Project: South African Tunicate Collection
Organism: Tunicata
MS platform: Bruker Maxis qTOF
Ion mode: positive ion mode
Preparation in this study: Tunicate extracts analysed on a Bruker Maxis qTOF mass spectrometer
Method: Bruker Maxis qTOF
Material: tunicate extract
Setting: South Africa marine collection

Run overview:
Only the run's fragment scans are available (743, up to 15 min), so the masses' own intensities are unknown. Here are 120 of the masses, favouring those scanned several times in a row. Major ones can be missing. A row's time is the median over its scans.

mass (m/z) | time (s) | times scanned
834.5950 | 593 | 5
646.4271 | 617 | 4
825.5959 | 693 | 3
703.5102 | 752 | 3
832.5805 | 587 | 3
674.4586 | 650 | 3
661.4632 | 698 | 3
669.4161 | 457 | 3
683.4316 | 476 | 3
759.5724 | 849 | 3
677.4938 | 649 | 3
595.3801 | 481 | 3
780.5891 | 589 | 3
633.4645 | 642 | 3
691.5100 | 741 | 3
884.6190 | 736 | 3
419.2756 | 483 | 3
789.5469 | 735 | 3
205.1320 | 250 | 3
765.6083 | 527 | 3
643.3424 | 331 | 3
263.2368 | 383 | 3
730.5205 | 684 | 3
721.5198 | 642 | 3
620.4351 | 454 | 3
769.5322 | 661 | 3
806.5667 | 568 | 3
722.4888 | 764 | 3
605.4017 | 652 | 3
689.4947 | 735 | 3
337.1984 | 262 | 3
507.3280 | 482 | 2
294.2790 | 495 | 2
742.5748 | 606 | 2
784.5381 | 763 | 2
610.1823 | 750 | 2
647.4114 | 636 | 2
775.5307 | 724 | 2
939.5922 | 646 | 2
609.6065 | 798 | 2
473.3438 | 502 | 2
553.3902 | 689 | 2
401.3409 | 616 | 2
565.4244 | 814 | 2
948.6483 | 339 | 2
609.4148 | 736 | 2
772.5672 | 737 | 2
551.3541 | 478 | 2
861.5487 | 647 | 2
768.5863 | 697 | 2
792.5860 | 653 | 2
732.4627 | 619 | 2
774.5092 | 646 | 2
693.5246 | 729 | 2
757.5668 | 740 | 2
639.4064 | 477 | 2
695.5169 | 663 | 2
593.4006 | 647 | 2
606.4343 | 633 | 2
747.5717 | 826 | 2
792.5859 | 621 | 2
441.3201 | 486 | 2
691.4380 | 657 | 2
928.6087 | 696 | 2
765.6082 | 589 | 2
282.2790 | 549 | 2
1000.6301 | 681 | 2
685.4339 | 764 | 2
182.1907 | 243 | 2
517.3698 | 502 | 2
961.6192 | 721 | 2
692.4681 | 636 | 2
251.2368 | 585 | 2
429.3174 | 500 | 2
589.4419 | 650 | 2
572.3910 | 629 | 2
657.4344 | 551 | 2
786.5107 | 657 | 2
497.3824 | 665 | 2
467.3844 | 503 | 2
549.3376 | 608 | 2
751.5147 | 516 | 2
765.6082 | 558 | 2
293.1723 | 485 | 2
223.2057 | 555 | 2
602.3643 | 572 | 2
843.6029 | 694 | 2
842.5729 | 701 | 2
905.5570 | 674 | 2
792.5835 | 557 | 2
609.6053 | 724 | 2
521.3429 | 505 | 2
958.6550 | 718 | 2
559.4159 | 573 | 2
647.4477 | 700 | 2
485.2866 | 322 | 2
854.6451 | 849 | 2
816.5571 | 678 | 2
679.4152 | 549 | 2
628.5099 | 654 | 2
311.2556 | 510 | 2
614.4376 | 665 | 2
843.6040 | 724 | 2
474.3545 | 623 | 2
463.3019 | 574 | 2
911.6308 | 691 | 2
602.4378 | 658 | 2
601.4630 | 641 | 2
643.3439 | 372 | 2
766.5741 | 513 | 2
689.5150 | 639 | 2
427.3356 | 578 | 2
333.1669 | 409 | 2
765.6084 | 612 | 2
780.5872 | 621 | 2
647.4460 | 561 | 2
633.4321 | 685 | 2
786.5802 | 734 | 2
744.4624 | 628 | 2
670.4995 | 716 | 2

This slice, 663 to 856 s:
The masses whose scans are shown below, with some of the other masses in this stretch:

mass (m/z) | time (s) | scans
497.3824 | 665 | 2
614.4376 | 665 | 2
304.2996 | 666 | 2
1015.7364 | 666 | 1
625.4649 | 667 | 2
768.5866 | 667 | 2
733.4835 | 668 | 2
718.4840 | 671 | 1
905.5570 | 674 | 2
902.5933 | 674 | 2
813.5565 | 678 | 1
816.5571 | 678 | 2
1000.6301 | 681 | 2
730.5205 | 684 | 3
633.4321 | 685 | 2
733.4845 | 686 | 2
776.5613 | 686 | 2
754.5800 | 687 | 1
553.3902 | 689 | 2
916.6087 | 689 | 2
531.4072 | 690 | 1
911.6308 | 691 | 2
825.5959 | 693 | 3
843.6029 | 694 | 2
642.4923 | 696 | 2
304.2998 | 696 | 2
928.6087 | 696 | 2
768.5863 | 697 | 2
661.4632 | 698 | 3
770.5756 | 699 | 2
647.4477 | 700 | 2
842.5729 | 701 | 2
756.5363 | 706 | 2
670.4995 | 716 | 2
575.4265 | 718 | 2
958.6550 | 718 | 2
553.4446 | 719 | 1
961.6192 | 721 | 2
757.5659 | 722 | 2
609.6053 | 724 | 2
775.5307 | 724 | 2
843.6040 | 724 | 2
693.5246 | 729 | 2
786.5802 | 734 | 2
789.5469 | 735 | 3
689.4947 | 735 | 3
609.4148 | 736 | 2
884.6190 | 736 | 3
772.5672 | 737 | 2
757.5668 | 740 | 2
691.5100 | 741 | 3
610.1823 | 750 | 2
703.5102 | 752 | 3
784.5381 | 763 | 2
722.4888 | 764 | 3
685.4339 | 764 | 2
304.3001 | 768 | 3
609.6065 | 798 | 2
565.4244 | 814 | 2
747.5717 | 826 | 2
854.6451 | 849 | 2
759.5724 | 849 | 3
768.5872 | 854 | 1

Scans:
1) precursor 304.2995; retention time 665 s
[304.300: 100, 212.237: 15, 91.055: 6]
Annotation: [M]+ of C21H38N: Benzododecinium, CCCCCCCCCCCC[N+](C)(C)Cc1ccccc1, or an isomer much like it. Estimated probability 0.95.
Structure candidates for C21H38N [M]+, most likely first: 0.48 Benzododecinium, CCCCCCCCCCCC[N+](C)(C)Cc1ccccc1; 0.52 not listed
Peak formulas, by exact mass: 91.055 = C7H7+; 212.237 = C14H30N+; 304.300 = C21H38N+ precursor

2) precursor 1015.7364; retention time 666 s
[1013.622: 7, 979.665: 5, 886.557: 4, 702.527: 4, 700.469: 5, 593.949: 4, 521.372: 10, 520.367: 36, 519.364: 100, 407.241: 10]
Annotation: Ion formula probably C58H104NaO12+. Estimated probability 0.60.

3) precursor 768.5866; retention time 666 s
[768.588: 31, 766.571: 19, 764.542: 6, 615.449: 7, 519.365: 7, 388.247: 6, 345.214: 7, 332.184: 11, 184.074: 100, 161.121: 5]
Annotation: Lipid: PC O-36:4 (C44H82NO7P, [M+H]+).
Peak formulas, by exact mass: 184.074 = C5H15NO4P+; 768.588 = C44H83NO7P+ precursor

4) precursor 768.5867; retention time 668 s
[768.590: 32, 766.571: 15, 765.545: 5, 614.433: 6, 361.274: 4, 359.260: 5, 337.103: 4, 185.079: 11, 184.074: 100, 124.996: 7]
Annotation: ether phosphatidylcholine; PC O-36:4; C44H82NO7P; [M+H]+.
Peak formulas, by exact mass: 184.074 = C5H15NO4P+; 359.260 = C23H35O3+; 361.274 = C23H37O3+; 768.590 = C44H83NO7P+ precursor

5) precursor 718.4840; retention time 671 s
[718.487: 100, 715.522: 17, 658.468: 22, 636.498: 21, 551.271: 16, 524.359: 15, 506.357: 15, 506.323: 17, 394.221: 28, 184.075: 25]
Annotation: The ion is best explained as C41H69NO7P+.
Peak formulas, by exact mass: 506.323 = C25H49NO7P+; 506.357 = C26H53NO6P+; 636.498 = C41H66NO4+; 718.487 = C41H69NO7P+ precursor

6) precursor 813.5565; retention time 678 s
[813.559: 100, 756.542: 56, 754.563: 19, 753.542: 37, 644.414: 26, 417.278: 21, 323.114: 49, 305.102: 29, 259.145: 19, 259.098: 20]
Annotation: Mass differences fit C2H4O2 to 753.542. No confident formula. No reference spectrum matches.

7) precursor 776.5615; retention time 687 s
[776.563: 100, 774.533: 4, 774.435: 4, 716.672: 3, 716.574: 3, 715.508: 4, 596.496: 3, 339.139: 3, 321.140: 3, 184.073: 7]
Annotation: The ion is best explained as C45H79NO7P+.
Peak formulas, by exact mass: 184.073 = C5H15NO4P+; 339.139 = C24H19O2+; 715.508 = C43H72O6P+; 776.563 = C45H79NO7P+ precursor

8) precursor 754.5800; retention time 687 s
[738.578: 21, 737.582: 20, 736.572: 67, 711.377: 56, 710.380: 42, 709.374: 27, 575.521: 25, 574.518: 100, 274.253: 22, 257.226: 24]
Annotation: Probably HexCer 37:3;O3, C43H79NO9, as [M+H]+. Estimated probability 0.75.
Peak formulas, by exact mass: 257.226 = C19H29+; 274.253 = C19H32N+; 736.572 = C43H78NO8+

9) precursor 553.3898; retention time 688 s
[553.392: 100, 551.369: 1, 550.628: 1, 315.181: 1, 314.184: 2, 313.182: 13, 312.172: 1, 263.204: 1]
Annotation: C30H58NaO5S+; most likely C30H58O5S as [M+Na]+. No structure assigned. Estimated probability 0.71.
Structure candidates for C30H58O5S [M+Na]+, most likely first: 0.37 Didodecyl 3,3'-sulphinylbispropionate, CCCCCCCCCCCCOC(=O)CC[S+]([O-])CCC(=O)OCCCCCCCCCCCC; 0.63 not listed
Peak formulas, by exact mass: 263.204 = C14H31O2S+; 553.392 = C30H58NaO5S+ precursor

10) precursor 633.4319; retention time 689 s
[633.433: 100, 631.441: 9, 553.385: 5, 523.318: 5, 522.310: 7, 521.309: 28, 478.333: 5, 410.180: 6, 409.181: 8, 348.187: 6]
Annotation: Ion formula probably C35H62NaO8+. A better scan would help confirm this.

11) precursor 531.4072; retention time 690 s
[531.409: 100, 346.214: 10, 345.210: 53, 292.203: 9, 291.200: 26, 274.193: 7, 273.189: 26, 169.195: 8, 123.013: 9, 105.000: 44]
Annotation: Comes out with scan 9, and the two masses fit one molecule, C30H58O5S, as [M+Na]+ there and [M+H]+ here. [M+H]+ of C30H58O5S; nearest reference CCCCCCCCCCCCOC(=O)CCSCCC(=O)OCCCCCCC(O)CCCCC, or a close isomer. Chain, branch and double-bond positions are not determined.
Peak formulas, by exact mass: 105.000 = C3H5O2S+; 123.013 = C3H7O3S+; 169.195 = C12H25+; 273.189 = C15H29O2S+; 291.200 = C15H31O3S+; 345.210 = C18H33O4S+; 531.409 = C30H59O5S+ precursor

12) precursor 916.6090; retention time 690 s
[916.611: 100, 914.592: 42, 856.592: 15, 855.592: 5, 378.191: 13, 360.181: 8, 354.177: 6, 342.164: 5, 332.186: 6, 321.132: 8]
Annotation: Mass differences fit C2H4O2 to 856.592. No confident formula. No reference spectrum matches.

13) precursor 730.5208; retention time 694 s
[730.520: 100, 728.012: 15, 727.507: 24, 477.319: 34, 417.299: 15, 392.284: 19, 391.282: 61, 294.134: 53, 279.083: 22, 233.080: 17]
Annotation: Formula candidates: C41H73NNaO8+ 0.08. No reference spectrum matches.

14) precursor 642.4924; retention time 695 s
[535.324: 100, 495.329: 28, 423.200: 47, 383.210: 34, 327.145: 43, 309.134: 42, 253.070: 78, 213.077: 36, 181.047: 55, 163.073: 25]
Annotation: No confident formula. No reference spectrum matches.

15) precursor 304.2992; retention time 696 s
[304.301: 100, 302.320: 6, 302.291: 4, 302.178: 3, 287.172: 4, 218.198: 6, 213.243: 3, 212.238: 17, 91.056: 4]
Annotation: The ion is C21H38N+.

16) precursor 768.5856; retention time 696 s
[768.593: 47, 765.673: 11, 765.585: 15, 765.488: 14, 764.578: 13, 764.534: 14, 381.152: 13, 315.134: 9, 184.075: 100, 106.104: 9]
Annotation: Level 3: PC O-36:4 | C44H82NO7P | [M+H]+.

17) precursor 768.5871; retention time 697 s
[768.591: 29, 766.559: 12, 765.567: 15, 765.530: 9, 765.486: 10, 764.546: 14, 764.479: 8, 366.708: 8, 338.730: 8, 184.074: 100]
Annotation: Ion formula probably C44H83NO7P+. Estimated probability 0.81.
Peak formulas, by exact mass: 184.074 = C5H15NO4P+; 768.591 = C44H83NO7P+ precursor

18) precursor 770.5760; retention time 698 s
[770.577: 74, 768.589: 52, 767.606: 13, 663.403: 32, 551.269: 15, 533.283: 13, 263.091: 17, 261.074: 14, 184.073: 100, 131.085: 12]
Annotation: Ion formula probably C43H81NO8P+. A better scan would help confirm this. Estimated probability 0.73.
Peak formulas, by exact mass: 131.085 = C10H11+; 184.073 = C5H15NO4P+; 261.074 = C7H18O8P+; 770.577 = C43H81NO8P+ precursor

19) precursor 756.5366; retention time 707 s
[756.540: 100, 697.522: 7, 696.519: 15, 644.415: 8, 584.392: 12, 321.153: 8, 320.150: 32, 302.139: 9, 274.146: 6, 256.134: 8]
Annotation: Mass differences fit C2H4O2 to 696.519. No confident formula. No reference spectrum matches.

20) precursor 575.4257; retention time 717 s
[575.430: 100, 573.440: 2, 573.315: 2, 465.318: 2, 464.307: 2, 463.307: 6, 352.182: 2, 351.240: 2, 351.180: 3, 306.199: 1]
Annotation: Ion formula probably C33H60NaO6+. A better scan would help confirm this.

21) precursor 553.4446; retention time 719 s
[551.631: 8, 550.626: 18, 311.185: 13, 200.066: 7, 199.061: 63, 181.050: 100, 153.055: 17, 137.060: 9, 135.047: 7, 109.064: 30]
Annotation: C33H61O6+; most likely C33H60O6 as [M+H]+. No structure assigned. Estimated probability 0.95.
Structure candidates for C33H60O6 [M+H]+, most likely first: 0.18 tris(2-ethylhexyl) cyclohexane-1,2,4-tricarboxylate, CCCCC(CC)COC(=O)C1CCC(C(=O)OCC(CC)CCCC)C(C(=O)OCC(CC)CCCC)C1; 0.13 tris(2-ethylhexyl) cyclohexane-1,2,3-tricarboxylate, CCCCC(CC)COC(=O)C1CCCC(C(=O)OCC(CC)CCCC)C1C(=O)OCC(CC)CCCC; 0.06 trioctyl cyclohexane-1,3,5-tricarboxylate, CCCCCCCCOC(=O)C1CC(C(=O)OCCCCCCCC)CC(C(=O)OCCCCCCCC)C1; 0.04 tris(2-ethylhexyl) cyclohexane-1,3,5-tricarboxylate, CCCCC(CC)COC(=O)C1CC(C(=O)OCC(CC)CCCC)CC(C(=O)OCC(CC)CCCC)C1; 0.03 tris(6-methylheptyl) cyclohexane-1,3,5-tricarboxylate, CC(C)CCCCCOC(=O)C1CC(C(=O)OCCCCCC(C)C)CC(C(=O)OCCCCCC(C)C)C1; 0.56 not listed
Peak formulas, by exact mass: 109.064 = C7H9O+; 137.060 = C8H9O2+; 153.055 = C8H9O3+; 181.050 = C9H9O4+; 199.061 = C9H11O5+; 311.185 = C17H27O5+

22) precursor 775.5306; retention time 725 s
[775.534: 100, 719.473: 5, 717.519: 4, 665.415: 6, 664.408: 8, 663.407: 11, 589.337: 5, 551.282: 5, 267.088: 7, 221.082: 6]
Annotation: Mass differences fit C4H8 to 719.473. No confident formula. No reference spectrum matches.

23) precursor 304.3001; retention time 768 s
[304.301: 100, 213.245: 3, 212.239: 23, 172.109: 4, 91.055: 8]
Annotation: [M]+ of C21H38N: Benzododecinium, CCCCCCCCCCCC[N+](C)(C)Cc1ccccc1, or an isomer much like it. Estimated probability 0.96.
Peak formulas, by exact mass: 91.055 = C7H7+; 212.239 = C14H30N+; 304.301 = C21H38N+ precursor

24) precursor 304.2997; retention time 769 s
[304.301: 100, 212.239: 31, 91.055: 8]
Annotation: [M]+ of C21H38N: Benzododecinium, CCCCCCCCCCCC[N+](C)(C)Cc1ccccc1, or an isomer much like it. Estimated probability 0.96.
Peak formulas, by exact mass: 91.055 = C7H7+; 212.239 = C14H30N+; 304.301 = C21H38N+ precursor

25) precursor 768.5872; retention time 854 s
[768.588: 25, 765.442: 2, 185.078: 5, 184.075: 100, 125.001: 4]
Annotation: Level 3: PC O-36:4 | C44H82NO7P | [M+H]+.

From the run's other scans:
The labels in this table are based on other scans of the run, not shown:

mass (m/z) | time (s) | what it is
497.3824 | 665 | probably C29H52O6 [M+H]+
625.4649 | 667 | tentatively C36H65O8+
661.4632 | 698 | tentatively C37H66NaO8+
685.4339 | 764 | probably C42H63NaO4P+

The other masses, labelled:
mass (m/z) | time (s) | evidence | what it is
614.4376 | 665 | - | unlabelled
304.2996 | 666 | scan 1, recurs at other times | Benzododecinium or an isomer, C21H38N [M]+, usually a lab contaminant (perhaps background, or a peak's tail)
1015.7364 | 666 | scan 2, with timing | probably [2M+Na]+ of the molecule that gives 497.3824 (C29H52O6)
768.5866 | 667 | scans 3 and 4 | PC O-36:4, C44H82NO7P [M+H]+
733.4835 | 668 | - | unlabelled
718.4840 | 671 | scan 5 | C41H69NO7P+
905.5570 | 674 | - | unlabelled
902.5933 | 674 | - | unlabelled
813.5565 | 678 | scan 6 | unlabelled
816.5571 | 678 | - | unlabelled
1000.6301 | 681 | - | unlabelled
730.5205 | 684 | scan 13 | unlabelled
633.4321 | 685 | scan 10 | tentatively C35H62NaO8+
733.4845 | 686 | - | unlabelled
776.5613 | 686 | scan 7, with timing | C45H79NO7P+, though it may just be [M+Na]+ of the molecule that gives 754.5800 (likely HexCer 37:3;O3)
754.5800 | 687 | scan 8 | likely HexCer 37:3;O3, C43H79NO9 [M+H]+
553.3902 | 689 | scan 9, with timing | probably [M+Na]+ of the molecule that gives 531.4072 (tentatively CCCCCCCCCCCCOC(=O)CCSCCC(=O)OCCCCCCC(O)CCCCC or an isomer), usually a lab contaminant
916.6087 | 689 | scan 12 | unlabelled
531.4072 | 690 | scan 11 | tentatively CCCCCCCCCCCCOC(=O)CCSCCC(=O)OCCCCCCC(O)CCCCC or an isomer, C30H58O5S [M+H]+, usually a lab contaminant
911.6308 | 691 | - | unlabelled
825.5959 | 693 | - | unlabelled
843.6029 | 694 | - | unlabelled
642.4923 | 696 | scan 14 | unlabelled
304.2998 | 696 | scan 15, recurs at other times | probably C21H38N+ (perhaps background, or a peak's tail)
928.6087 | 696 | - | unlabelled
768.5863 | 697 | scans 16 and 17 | PC O-36:4, C44H82NO7P [M+H]+
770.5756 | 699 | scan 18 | tentatively C43H81NO8P+
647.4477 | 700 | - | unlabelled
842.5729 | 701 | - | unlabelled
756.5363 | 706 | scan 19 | unlabelled
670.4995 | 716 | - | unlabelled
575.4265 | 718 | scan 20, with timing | probably [M+Na]+ of the molecule that gives 553.4446 (C33H60O6)
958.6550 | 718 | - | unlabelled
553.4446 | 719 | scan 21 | probably C33H60O6 [M+H]+
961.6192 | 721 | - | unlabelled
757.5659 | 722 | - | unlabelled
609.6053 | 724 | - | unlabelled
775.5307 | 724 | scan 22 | unlabelled
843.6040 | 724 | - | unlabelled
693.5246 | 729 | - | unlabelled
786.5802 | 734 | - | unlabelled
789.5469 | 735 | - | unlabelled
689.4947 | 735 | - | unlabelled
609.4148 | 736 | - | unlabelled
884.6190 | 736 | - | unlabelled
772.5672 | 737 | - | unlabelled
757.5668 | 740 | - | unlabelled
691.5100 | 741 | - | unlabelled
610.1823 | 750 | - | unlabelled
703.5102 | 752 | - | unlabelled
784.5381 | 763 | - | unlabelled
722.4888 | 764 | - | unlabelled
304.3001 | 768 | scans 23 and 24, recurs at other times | Benzododecinium or an isomer, C21H38N [M]+, usually a lab contaminant (perhaps background, or a peak's tail)
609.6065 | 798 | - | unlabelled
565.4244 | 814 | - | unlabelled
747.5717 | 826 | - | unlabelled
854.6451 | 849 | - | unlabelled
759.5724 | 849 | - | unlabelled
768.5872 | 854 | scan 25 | PC O-36:4, C44H82NO7P [M+H]+

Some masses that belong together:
- At 665 s, 2 masses probably come from one molecule, C29H52O6: 497.3824 [M+H]+ and 1015.7364 [2M+Na]+.
- At 690 s, 2 masses probably come from one molecule, tentatively CCCCCCCCCCCCOC(=O)CCSCCC(=O)OCCCCCCC(O)CCCCC or an isomer (C30H58O5S), usually a lab contaminant: 531.4072 [M+H]+ and 553.3902 [M+Na]+.
- At 719 s, 2 masses probably come from one molecule, C33H60O6: 553.4446 [M+H]+ and 575.4265 [M+Na]+.